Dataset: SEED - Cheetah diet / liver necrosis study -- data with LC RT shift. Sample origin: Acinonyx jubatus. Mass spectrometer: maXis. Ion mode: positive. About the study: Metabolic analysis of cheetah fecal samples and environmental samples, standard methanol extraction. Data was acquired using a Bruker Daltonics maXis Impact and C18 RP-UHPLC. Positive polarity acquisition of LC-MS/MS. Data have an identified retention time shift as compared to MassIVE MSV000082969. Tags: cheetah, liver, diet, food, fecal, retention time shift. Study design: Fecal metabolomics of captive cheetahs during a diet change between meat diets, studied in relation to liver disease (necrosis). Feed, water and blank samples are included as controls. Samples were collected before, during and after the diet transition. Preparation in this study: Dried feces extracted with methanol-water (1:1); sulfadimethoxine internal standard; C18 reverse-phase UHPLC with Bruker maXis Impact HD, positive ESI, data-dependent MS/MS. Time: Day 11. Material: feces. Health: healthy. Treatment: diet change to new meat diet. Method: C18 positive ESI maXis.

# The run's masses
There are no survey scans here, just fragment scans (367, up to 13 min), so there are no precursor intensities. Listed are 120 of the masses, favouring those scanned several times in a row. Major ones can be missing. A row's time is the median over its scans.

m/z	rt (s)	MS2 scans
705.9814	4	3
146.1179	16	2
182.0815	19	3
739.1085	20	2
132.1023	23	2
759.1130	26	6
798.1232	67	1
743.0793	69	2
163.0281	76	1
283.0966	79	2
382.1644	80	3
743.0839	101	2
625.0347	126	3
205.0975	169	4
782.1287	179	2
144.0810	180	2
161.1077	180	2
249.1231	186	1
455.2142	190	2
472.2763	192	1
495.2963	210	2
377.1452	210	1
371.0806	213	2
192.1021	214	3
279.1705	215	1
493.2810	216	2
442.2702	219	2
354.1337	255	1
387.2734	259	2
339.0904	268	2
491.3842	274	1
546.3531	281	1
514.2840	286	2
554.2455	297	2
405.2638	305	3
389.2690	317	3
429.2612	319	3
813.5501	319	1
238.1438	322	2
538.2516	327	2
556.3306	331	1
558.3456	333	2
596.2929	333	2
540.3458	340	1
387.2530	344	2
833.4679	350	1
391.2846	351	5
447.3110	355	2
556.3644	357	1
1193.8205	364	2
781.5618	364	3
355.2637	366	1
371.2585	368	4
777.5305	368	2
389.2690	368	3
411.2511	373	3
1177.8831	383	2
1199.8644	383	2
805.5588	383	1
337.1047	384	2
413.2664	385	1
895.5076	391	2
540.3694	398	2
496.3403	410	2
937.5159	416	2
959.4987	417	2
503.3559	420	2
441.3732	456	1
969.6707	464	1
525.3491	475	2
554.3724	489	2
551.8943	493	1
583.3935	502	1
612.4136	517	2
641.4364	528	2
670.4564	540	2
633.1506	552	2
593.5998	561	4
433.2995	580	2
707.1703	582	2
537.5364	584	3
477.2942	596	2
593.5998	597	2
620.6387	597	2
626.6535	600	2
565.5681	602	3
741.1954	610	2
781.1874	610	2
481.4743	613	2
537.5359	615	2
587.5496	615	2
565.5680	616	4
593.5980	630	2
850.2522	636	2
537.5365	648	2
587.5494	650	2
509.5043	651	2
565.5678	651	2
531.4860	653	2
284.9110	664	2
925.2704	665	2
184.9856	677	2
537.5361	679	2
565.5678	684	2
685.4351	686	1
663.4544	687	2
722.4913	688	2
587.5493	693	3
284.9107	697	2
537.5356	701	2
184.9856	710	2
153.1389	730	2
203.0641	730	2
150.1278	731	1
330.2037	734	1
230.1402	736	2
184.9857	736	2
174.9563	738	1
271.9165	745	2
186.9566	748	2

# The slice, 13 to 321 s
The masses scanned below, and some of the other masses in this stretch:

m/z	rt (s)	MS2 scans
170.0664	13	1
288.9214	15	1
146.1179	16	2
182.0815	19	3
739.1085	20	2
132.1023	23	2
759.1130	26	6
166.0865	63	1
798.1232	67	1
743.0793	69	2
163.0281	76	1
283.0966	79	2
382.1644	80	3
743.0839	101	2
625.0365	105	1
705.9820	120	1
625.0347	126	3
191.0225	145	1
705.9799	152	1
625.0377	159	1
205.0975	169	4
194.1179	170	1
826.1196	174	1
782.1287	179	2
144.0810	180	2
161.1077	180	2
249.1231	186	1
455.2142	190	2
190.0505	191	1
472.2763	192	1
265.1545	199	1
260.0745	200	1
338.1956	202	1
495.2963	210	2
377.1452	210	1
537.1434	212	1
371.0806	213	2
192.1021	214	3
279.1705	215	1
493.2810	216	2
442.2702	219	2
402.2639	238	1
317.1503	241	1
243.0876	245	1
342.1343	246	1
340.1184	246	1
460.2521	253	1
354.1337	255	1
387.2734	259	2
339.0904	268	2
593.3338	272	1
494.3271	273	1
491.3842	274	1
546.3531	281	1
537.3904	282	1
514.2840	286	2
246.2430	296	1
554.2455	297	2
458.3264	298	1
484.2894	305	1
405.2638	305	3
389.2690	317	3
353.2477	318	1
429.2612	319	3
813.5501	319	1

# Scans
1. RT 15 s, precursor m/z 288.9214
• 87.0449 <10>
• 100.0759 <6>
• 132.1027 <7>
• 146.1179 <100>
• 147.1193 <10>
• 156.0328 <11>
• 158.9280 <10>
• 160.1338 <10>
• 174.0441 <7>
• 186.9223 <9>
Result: Low-mass fragments fit 87.0449 C4H7O2+.

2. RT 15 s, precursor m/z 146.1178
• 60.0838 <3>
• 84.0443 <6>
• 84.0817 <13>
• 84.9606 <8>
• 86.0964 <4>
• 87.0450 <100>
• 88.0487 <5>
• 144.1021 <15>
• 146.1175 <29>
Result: [M]+ of C7H16NO2; best candidate, uncertain: Acetylcholine, CC(=O)OCC[N+](C)(C)C.
Peak formulas, by exact mass:
m/z 146.1175 precursor
m/z 87.0450 C4H7O2+ (C3H9N lost)
m/z 84.0817 C5H10N+ (C2H6O2 lost)
m/z 84.0443 C4H6NO+
Chance of each structure for C7H16NO2 [M]+:
Acetylcholine, CC(=O)OCC[N+](C)(C)C, p=57%
Deoxycarnitine, C[N+](C)(C)CCCC(=O)O, p=9%
none of these, p=34%

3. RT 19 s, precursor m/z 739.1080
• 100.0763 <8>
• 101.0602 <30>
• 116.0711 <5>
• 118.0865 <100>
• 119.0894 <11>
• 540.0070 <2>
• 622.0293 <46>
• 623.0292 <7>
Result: Low-mass fragments fit 118.0865 C5H12NO2+, 116.0711 C5H10NO2+, 101.0602 C5H9O2+, 100.0763 C5H10NO+.

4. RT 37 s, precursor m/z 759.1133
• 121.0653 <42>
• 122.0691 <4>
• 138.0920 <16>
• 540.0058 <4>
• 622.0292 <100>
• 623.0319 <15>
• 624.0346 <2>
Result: Low-mass fragments fit 138.0920 C8H12NO+, 121.0653 C8H9O+.

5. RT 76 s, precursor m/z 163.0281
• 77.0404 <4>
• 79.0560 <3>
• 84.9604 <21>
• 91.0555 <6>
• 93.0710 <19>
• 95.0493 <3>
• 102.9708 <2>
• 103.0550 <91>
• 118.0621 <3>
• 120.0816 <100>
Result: Not annotated.

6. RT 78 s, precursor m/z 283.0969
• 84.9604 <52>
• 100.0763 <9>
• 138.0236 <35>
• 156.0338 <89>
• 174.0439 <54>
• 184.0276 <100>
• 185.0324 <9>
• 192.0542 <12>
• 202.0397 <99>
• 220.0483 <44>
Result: Reads as calcium adduct ion (CaC11H19N2O4+).

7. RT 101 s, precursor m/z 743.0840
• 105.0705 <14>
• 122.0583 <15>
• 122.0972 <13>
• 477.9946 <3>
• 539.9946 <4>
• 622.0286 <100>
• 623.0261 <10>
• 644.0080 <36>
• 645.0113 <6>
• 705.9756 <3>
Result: Low-mass fragments fit 122.0972 C8H12N+, 105.0705 C8H9+.

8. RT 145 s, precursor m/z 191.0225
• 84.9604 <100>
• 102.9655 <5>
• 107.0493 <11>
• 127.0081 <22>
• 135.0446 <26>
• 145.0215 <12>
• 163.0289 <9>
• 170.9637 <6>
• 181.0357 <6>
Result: Reads as inorganic or metal-containing ion.

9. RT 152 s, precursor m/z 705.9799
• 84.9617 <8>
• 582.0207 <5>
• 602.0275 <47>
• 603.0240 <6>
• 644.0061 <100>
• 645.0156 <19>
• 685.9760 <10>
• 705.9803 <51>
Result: Precursor loses HF to 685.9760.

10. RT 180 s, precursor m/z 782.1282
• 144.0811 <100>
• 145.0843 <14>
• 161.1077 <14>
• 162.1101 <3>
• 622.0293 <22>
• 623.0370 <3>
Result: Low-mass fragments fit 161.1077 C10H13N2+, 144.0811 C10H10N+.

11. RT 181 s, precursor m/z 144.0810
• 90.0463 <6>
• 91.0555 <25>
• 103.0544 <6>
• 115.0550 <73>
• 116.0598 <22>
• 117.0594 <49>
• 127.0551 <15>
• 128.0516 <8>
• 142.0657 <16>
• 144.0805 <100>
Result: Ion formula C10H10N+; adduct and structure open.

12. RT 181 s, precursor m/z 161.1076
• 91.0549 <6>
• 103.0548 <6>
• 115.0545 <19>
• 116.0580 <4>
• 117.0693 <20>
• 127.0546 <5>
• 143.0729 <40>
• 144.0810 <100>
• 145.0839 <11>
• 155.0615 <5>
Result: Likely Tryptamine, NCCc1c[nH]c2ccccc12 (C10H12N2, [M+H]+). Likely class: Indoles and derivatives.
Peak formulas, by exact mass:
m/z 144.0810 C10H10N+ (NH3 lost)
m/z 143.0729 C10H9N+•
m/z 117.0693 C9H9+ (CH4N2 lost)
m/z 115.0545 C9H7+ (CH6N2 lost)
m/z 103.0548 C8H7+ (C2H6N2 lost)
m/z 91.0549 C7H7+ (C3H6N2 lost)
Chance of each structure for C10H12N2 [M+H]+:
Tryptamine, NCCc1c[nH]c2ccccc12, p=83%
none of these, p=17%

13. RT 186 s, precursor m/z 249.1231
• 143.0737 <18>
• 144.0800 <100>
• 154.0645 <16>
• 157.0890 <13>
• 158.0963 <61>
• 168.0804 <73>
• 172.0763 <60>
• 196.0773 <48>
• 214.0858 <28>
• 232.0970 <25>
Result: Ion C13H17N2O3+, likely [M+H]+ of C13H16N2O3; structure open.
Peak formulas, by exact mass:
m/z 232.0970 C13H14NO3+ (NH3 lost)
m/z 214.0858 C13H12NO2+ (H2O + NH3 lost)
m/z 172.0763 C11H10NO+ (C2H7NO2 lost)
m/z 168.0804 C12H10N+
m/z 158.0963 C11H12N+ (C2H5NO3 lost)
m/z 157.0890 C11H11N+•
m/z 154.0645 C11H8N+
m/z 143.0737 C10H9N+•
Chance of each structure for C13H16N2O3 [M+H]+:
2-amino-3-[2-(2-hydroxyethyl)-1H-indol-3-yl]propanoic acid, NC(Cc1c(CCO)[nH]c2ccccc12)C(=O)O, p=26%
NC(CC12COCC1Nc1ccccc12)C(=O)O, p=6%
NC(CC12CCOC1Nc1ccccc12)C(=O)O, p=4%
NC(CC12OCCC1Nc1ccccc12)C(=O)O, p=4%
none of these, p=60%

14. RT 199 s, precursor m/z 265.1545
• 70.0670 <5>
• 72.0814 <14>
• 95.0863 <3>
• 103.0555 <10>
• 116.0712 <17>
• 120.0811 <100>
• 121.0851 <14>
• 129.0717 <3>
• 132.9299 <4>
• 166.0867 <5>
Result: Ion C14H21N2O3+, likely [M+H]+ of C14H20N2O3; structure open.
Peak formulas, by exact mass:
m/z 166.0867 C9H12NO2+ (C5H9NO lost)
m/z 120.0811 C8H10N+
m/z 116.0712 C5H10NO2+
m/z 72.0814 C4H10N+
Chance of each structure for C14H20N2O3 [M+H]+:
Valylphenylalanine, CC(C)C(N)C(=O)NC(Cc1ccccc1)C(=O)O, p=10%
none of these, p=90%

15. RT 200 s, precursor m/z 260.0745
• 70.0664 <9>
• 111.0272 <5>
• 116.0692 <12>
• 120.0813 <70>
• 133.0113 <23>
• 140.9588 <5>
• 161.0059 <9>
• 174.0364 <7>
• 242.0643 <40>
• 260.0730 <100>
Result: Formula candidates: C8H15NNaO7+, score 0.52; C14H14NO2S+, score 0.47. Top candidate: [M+Na]+ of C8H15NO7. Assuming C8H15NNaO7+: peaks explained: 242.0643 C8H13NNaO6+, 161.0059 C3H6NaO6+, 133.0113 C2H6NaO5+. Precursor loses H2O to 242.0643.

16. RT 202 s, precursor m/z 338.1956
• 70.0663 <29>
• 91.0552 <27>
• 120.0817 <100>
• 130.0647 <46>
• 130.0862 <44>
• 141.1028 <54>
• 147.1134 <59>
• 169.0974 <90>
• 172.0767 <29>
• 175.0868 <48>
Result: Low-mass fragments fit 147.1134 C6H15N2O2+, 141.1028 C7H13N2O+, 130.0647 C9H8N+, 120.0817 C8H10N+.

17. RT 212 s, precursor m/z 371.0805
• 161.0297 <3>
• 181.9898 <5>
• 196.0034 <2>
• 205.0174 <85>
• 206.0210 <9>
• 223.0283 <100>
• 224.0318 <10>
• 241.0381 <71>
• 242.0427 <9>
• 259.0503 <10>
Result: Ion formula probably C19H16ClN2O4+. This scan alone may not settle the call.
Peak formulas, by exact mass:
m/z 241.0381 C10H10ClN2O3+
m/z 223.0283 C10H8ClN2O2+
m/z 205.0174 C10H6ClN2O+

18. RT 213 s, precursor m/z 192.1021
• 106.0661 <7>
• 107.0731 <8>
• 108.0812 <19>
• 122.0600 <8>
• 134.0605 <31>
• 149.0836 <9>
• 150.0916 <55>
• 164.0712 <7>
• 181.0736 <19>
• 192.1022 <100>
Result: Ion formula C11H14NO2+; adduct and structure open.
Peak formulas, by exact mass:
m/z 192.1022 precursor
m/z 164.0712 C9H10NO2+ (C2H4 lost)
m/z 150.0916 C9H12NO+ (C2H2O lost)
m/z 149.0836 C9H11NO+•
m/z 134.0605 C8H8NO+ (C3H6O lost)
m/z 122.0600 C7H8NO+ (C4H6O lost)
m/z 108.0812 C7H10N+ (C4H4O2 lost)
m/z 107.0731 C7H9N+•
m/z 106.0661 C7H8N+ (C4H6O2 lost)

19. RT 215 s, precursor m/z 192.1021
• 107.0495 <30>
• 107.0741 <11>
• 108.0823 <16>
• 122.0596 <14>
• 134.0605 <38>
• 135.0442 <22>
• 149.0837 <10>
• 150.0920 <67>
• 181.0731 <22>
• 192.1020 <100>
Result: Ion formula C11H14NO2+; adduct and structure open.
Peak formulas, by exact mass:
m/z 192.1020 precursor
m/z 150.0920 C9H12NO+ (C2H2O lost)
m/z 149.0837 C9H11NO+•
m/z 135.0442 C8H7O2+ (C3H7N lost)
m/z 134.0605 C8H8NO+ (C3H6O lost)
m/z 122.0596 C7H8NO+ (C4H6O lost)
m/z 107.0741 C7H9N+•
m/z 107.0495 C7H7O+ (C4H7NO lost)

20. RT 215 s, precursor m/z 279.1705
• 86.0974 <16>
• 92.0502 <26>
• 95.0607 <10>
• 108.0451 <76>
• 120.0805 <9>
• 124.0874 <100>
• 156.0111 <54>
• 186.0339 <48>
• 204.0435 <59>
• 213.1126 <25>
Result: Ion formula probably C15H23N2O3+.

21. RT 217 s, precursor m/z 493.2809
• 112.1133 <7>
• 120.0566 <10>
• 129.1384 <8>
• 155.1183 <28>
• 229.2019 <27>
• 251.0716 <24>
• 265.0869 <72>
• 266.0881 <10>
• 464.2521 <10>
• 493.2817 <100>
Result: Tentatively O=C1C2c3cc(ccc3OC2c2ccc(O)cc2)C2CC(O)=NCCCN1CCCCNCCCN2 or a related isomer (C28H36N4O4, [M+H]+).
Peak formulas, by exact mass:
m/z 493.2817 precursor
m/z 265.0869 C17H13O3+
m/z 251.0716 C16H11O3+
m/z 229.2019 C11H25N4O+
m/z 155.1183 C8H15N2O+
m/z 129.1384 C7H17N2+
m/z 120.0566 C6H6N3+
Chance of each structure for C28H36N4O4 [M+H]+:
O=C1C2c3cc(ccc3OC2c2ccc(O)cc2)C2CC(O)=NCCCN1CCCCNCCCN2, p=35%
O=C1CC2NCCCNCCCCN(CCCN1)C(=O)C=Cc1ccc(O)c(c1)Oc1ccc2cc1, p=12%
O=C1CC2NCCCNCCCCN(CCCN1)C(=O)C1c3c(cccc32)OC1c1ccc(O)cc1, p=11%
O=C1CC2NCCCCNCCCN(CCCN1)C(=O)C1c3cc2ccc3OC1c1ccc(O)cc1, p=6%
none of these, p=36%

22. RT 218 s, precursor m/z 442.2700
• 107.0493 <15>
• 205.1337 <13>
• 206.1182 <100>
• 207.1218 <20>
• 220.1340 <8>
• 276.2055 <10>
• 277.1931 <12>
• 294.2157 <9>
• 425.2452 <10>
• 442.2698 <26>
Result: Ion C25H36N3O4+, likely [M+H]+ of C25H35N3O4; structure open.
Peak formulas, by exact mass:
m/z 442.2698 precursor
m/z 425.2452 C25H33N2O4+ (NH3 lost)
m/z 220.1340 C13H18NO2+
m/z 206.1182 C12H16NO2+
m/z 205.1337 C12H17N2O+
m/z 107.0493 C7H7O+
Chance of each structure for C25H35N3O4 [M+H]+:
NCCCCN(CCCNC(=O)CCc1ccc(O)cc1)C(=O)CCc1ccc(O)cc1 (in silico), p=11%
O=C(CCc1ccc(O)cc1)NCCCCNCCCNC(=O)CCc1ccc(O)cc1 (in silico), p=5%
none of these, p=84%

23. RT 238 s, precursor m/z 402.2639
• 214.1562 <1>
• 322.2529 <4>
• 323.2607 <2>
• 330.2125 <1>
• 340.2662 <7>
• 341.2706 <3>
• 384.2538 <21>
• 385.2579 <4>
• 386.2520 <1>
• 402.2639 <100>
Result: Ion C24H36NO4+, likely [M+H]+ of C24H35NO4; structure open.
Peak formulas, by exact mass:
m/z 402.2639 precursor
m/z 384.2538 C24H34NO3+ (H2O lost)
m/z 322.2529 C23H32N+ (CH4O4 lost)

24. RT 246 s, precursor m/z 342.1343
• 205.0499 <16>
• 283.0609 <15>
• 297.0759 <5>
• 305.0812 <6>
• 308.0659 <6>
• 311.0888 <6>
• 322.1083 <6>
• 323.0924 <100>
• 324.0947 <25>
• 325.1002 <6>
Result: Ion formula probably C19H20NO5+. Much of the strong signal is not assigned to this ion.

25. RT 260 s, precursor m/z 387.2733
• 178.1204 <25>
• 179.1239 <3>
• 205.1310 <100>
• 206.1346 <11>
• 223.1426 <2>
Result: Ion formula C20H36N4NaO2+; adduct and structure open.
Peak formulas, by exact mass:
m/z 205.1310 C10H18N2NaO+
m/z 178.1204 C9H17NNaO+

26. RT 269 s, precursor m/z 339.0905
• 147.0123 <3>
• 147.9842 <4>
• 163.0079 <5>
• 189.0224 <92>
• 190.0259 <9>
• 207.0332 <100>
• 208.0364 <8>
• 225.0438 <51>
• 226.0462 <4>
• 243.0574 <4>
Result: Reads as siloxane background ion.

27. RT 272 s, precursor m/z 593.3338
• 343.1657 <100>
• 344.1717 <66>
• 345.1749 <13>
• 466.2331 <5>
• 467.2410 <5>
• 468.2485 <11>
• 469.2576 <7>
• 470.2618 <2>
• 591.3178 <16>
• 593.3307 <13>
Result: Ion C33H45N4O6+, likely [M+H]+ of C33H44N4O6; structure open.
Peak formulas, by exact mass:
m/z 593.3307 precursor
m/z 468.2485 C26H34N3O5+
m/z 466.2331 C26H32N3O5+
m/z 343.1657 C19H23N2O4+
Chance of each structure for C33H44N4O6 [M+H]+:
CCC1=C(C)C(=O)NC1CC1=NC(=Cc2[nH]c(CC3NC(=O)C(CC)C3C)c(C)c2CCC(=O)O)C(CCC(=O)O)=C1C (in silico), p=12%
CCC=C(C)C(Cc1[nH]c(C=C2N=C(CC3NC(=O)C(C)=C3CC)C(C)=C2CCC(=O)O)c(CCC(=O)O)c1C)NC=O, p=4%
none of these, p=84%

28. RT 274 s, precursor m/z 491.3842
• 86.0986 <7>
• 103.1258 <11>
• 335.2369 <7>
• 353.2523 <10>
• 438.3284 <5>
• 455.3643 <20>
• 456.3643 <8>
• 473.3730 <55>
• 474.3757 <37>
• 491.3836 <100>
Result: Ion C29H51N2O4+, likely [M+H]+ of C29H50N2O4; structure open.

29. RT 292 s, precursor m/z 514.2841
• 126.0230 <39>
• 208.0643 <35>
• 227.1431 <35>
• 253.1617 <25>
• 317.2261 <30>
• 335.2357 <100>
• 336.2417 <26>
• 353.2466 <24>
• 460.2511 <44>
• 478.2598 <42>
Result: Ion formula C26H44NO7S+; adduct and structure open. Likely class: Steroids and steroid derivatives.
Peak formulas, by exact mass:
m/z 460.2511 C26H38NO4S+ (3 H2O lost)
m/z 317.2261 C24H29+
m/z 253.1617 C15H25OS+
m/z 227.1431 C16H19O+
m/z 208.0643 C7H14NO4S+
m/z 126.0230 C2H8NO3S+

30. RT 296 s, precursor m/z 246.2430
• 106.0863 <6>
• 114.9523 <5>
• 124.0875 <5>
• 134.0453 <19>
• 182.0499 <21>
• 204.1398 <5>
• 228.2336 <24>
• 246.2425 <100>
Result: Ion formula probably C14H32NO2+.

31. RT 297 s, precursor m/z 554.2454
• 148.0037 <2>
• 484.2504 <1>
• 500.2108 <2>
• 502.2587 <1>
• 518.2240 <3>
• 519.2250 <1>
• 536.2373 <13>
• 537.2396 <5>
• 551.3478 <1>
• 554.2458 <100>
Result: Precursor loses H2O to 536.2373, 2 H2O to 518.2240.

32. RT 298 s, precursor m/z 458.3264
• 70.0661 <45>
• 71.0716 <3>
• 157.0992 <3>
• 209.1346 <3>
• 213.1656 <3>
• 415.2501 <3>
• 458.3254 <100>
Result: Ion formula probably C28H44NO4+.
Peak formulas, by exact mass:
m/z 458.3254 precursor
m/z 70.0661 C4H8N+

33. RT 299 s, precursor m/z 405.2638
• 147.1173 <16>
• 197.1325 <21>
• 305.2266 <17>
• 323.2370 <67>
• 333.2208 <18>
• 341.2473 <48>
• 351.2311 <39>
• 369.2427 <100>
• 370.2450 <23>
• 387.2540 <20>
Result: Level 3: C24H36O5 | [M+H]+ | 3a-7,12-diketo-cholanic-acid or isomer | CC(CCC(=O)O)C1CCC2C3C(=O)CC4CC(O)CCC4(C)C3CC(=O)C12C.
Peak formulas, by exact mass:
m/z 387.2540 C24H35O4+ (H2O lost)
m/z 369.2427 C24H33O3+ (2 H2O lost)
m/z 341.2473 C23H33O2+ (CH2O2 + H2O lost)
m/z 333.2208 C24H29O+
m/z 323.2370 C23H31O+
m/z 305.2266 C23H29+
m/z 197.1325 C15H17+
m/z 147.1173 C11H15+

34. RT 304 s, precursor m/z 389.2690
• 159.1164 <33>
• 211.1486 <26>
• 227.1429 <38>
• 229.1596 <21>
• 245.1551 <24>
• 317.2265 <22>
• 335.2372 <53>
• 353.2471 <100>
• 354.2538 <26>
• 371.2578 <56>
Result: Ion formula C24H37O4+; adduct and structure open.
Peak formulas, by exact mass:
m/z 371.2578 C24H35O3+ (H2O lost)
m/z 353.2471 C24H33O2+ (2 H2O lost)
m/z 335.2372 C24H31O+ (3 H2O lost)
m/z 317.2265 C24H29+
m/z 245.1551 C16H21O2+
m/z 229.1596 C16H21O+
m/z 227.1429 C16H19O+
m/z 211.1486 C16H19+
m/z 159.1164 C12H15+
Chance of each structure:
3-Dehydrocholic acid, CC(CCC(=O)O)C1CCC2C3C(O)CC4CC(=O)CCC4(C)C3CC(O)C12C as [M+H-H2O]+, p=17%
3,12-Diketocholanic acid, CC(CCC(=O)O)C1CCC2C3CCC4CC(=O)CCC4(C)C3CC(=O)C12C as [M+H]+, p=16%
CC(CCC(=O)O)C1CCC2C3CCC4CC(O)CC(=O)C4(C)C3CC(O)C12C as [M+H-H2O]+, p=4%
none of these, p=63%

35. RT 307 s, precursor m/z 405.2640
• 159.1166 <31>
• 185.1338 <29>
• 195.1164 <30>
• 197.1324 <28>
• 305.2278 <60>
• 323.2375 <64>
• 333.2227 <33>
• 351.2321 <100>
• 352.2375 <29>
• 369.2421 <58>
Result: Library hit: 3a-7,12-diketo-cholanic-acid; C24H36O5; [M+H]+; C12CC(=O)C3C(CC(=O)C4(C)C(C(C)CCC(=O)O)CCC34)C1(C)CCC(O)C2.
Peak formulas, by exact mass:
m/z 369.2421 C24H33O3+ (2 H2O lost)
m/z 351.2321 C24H31O2+ (3 H2O lost)
m/z 333.2227 C24H29O+
m/z 323.2375 C23H31O+
m/z 305.2278 C23H29+
m/z 197.1324 C15H17+
m/z 195.1164 C15H15+
m/z 185.1338 C14H17+
m/z 159.1166 C12H15+

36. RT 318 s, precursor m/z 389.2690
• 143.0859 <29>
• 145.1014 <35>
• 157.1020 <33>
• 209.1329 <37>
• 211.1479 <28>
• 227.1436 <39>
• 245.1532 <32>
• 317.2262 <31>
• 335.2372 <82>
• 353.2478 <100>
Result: Ion formula C24H37O4+; adduct and structure open. Likely class: Steroids and steroid derivatives.
Peak formulas, by exact mass:
m/z 353.2478 C24H33O2+ (2 H2O lost)
m/z 335.2372 C24H31O+ (3 H2O lost)
m/z 317.2262 C24H29+
m/z 245.1532 C16H21O2+
m/z 227.1436 C16H19O+
m/z 211.1479 C16H19+
m/z 209.1329 C16H17+
m/z 157.1020 C12H13+
m/z 145.1014 C11H13+
m/z 143.0859 C11H11+

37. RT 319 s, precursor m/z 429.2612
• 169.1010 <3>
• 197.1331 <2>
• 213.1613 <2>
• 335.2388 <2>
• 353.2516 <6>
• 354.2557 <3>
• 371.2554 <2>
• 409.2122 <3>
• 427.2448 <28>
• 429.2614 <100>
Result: Ion formula C24H38NaO5+; adduct and structure open.

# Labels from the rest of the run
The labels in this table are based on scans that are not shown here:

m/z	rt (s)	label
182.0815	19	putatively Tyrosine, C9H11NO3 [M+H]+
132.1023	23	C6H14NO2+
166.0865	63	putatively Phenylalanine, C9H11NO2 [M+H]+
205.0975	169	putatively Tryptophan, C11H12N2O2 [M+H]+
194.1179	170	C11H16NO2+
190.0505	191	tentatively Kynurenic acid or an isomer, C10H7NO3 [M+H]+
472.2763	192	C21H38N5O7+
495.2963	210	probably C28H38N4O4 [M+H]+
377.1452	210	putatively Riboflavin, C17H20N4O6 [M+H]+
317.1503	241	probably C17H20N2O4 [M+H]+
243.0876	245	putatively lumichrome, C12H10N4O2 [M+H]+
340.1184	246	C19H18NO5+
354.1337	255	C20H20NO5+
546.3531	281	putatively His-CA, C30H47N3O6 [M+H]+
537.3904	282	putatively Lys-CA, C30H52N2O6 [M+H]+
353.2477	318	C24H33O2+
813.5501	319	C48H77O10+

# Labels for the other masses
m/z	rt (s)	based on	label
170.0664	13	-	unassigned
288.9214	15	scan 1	unassigned
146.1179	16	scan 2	tentatively Acetylcholine, C7H16NO2 [M]+
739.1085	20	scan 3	unassigned
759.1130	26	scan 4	unassigned
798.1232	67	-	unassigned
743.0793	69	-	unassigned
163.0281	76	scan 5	unassigned
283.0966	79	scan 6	probably a calcium adduct ion
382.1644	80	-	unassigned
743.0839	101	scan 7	unassigned
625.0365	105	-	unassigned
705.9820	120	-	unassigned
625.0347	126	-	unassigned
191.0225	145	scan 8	probably an inorganic or metal-containing ion
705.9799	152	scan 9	unassigned
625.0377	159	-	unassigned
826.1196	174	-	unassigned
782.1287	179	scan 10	unassigned
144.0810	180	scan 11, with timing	probably [M+H-NH3]+ of the molecule that gives 161.1077 (likely Tryptamine)
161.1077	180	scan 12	likely Tryptamine, C10H12N2 [M+H]+
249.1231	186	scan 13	probably C13H16N2O3 [M+H]+
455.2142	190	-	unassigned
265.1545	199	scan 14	probably C14H20N2O3 [M+H]+
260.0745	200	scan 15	unassigned
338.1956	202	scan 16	unassigned
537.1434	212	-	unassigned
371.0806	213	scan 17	tentatively C19H16ClN2O4+
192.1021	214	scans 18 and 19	C11H14NO2+
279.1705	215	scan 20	tentatively C15H23N2O3+
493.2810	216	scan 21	tentatively O=C1C2c3cc(ccc3OC2c2ccc(O)cc2)C2CC(O)=NCCCN1CCCCNCCCN2 or an isomer, C28H36N4O4 [M+H]+
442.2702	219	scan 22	probably C25H35N3O4 [M+H]+
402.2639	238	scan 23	probably C24H35NO4 [M+H]+
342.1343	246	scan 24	tentatively C19H20NO5+ (the spectrum may be mixed)
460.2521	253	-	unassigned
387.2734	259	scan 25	C20H36N4NaO2+
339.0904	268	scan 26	probably a siloxane background ion
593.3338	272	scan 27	probably C33H44N4O6 [M+H]+
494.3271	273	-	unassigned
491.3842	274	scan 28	probably C29H50N2O4 [M+H]+
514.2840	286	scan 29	C26H44NO7S+
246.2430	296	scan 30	tentatively C14H32NO2+
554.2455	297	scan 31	unassigned
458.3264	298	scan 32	tentatively C28H44NO4+
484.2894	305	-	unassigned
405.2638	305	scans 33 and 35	putatively 3a-7,12-diketo-cholanic-acid, C24H36O5 [M+H]+
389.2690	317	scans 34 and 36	C24H37O4+
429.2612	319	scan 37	probably C24H38NaO5+

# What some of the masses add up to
- At 180 s, 2 masses probably come from one molecule, likely Tryptamine (C10H12N2): 161.1077 [M+H]+ and 144.0810 [M+H-NH3]+.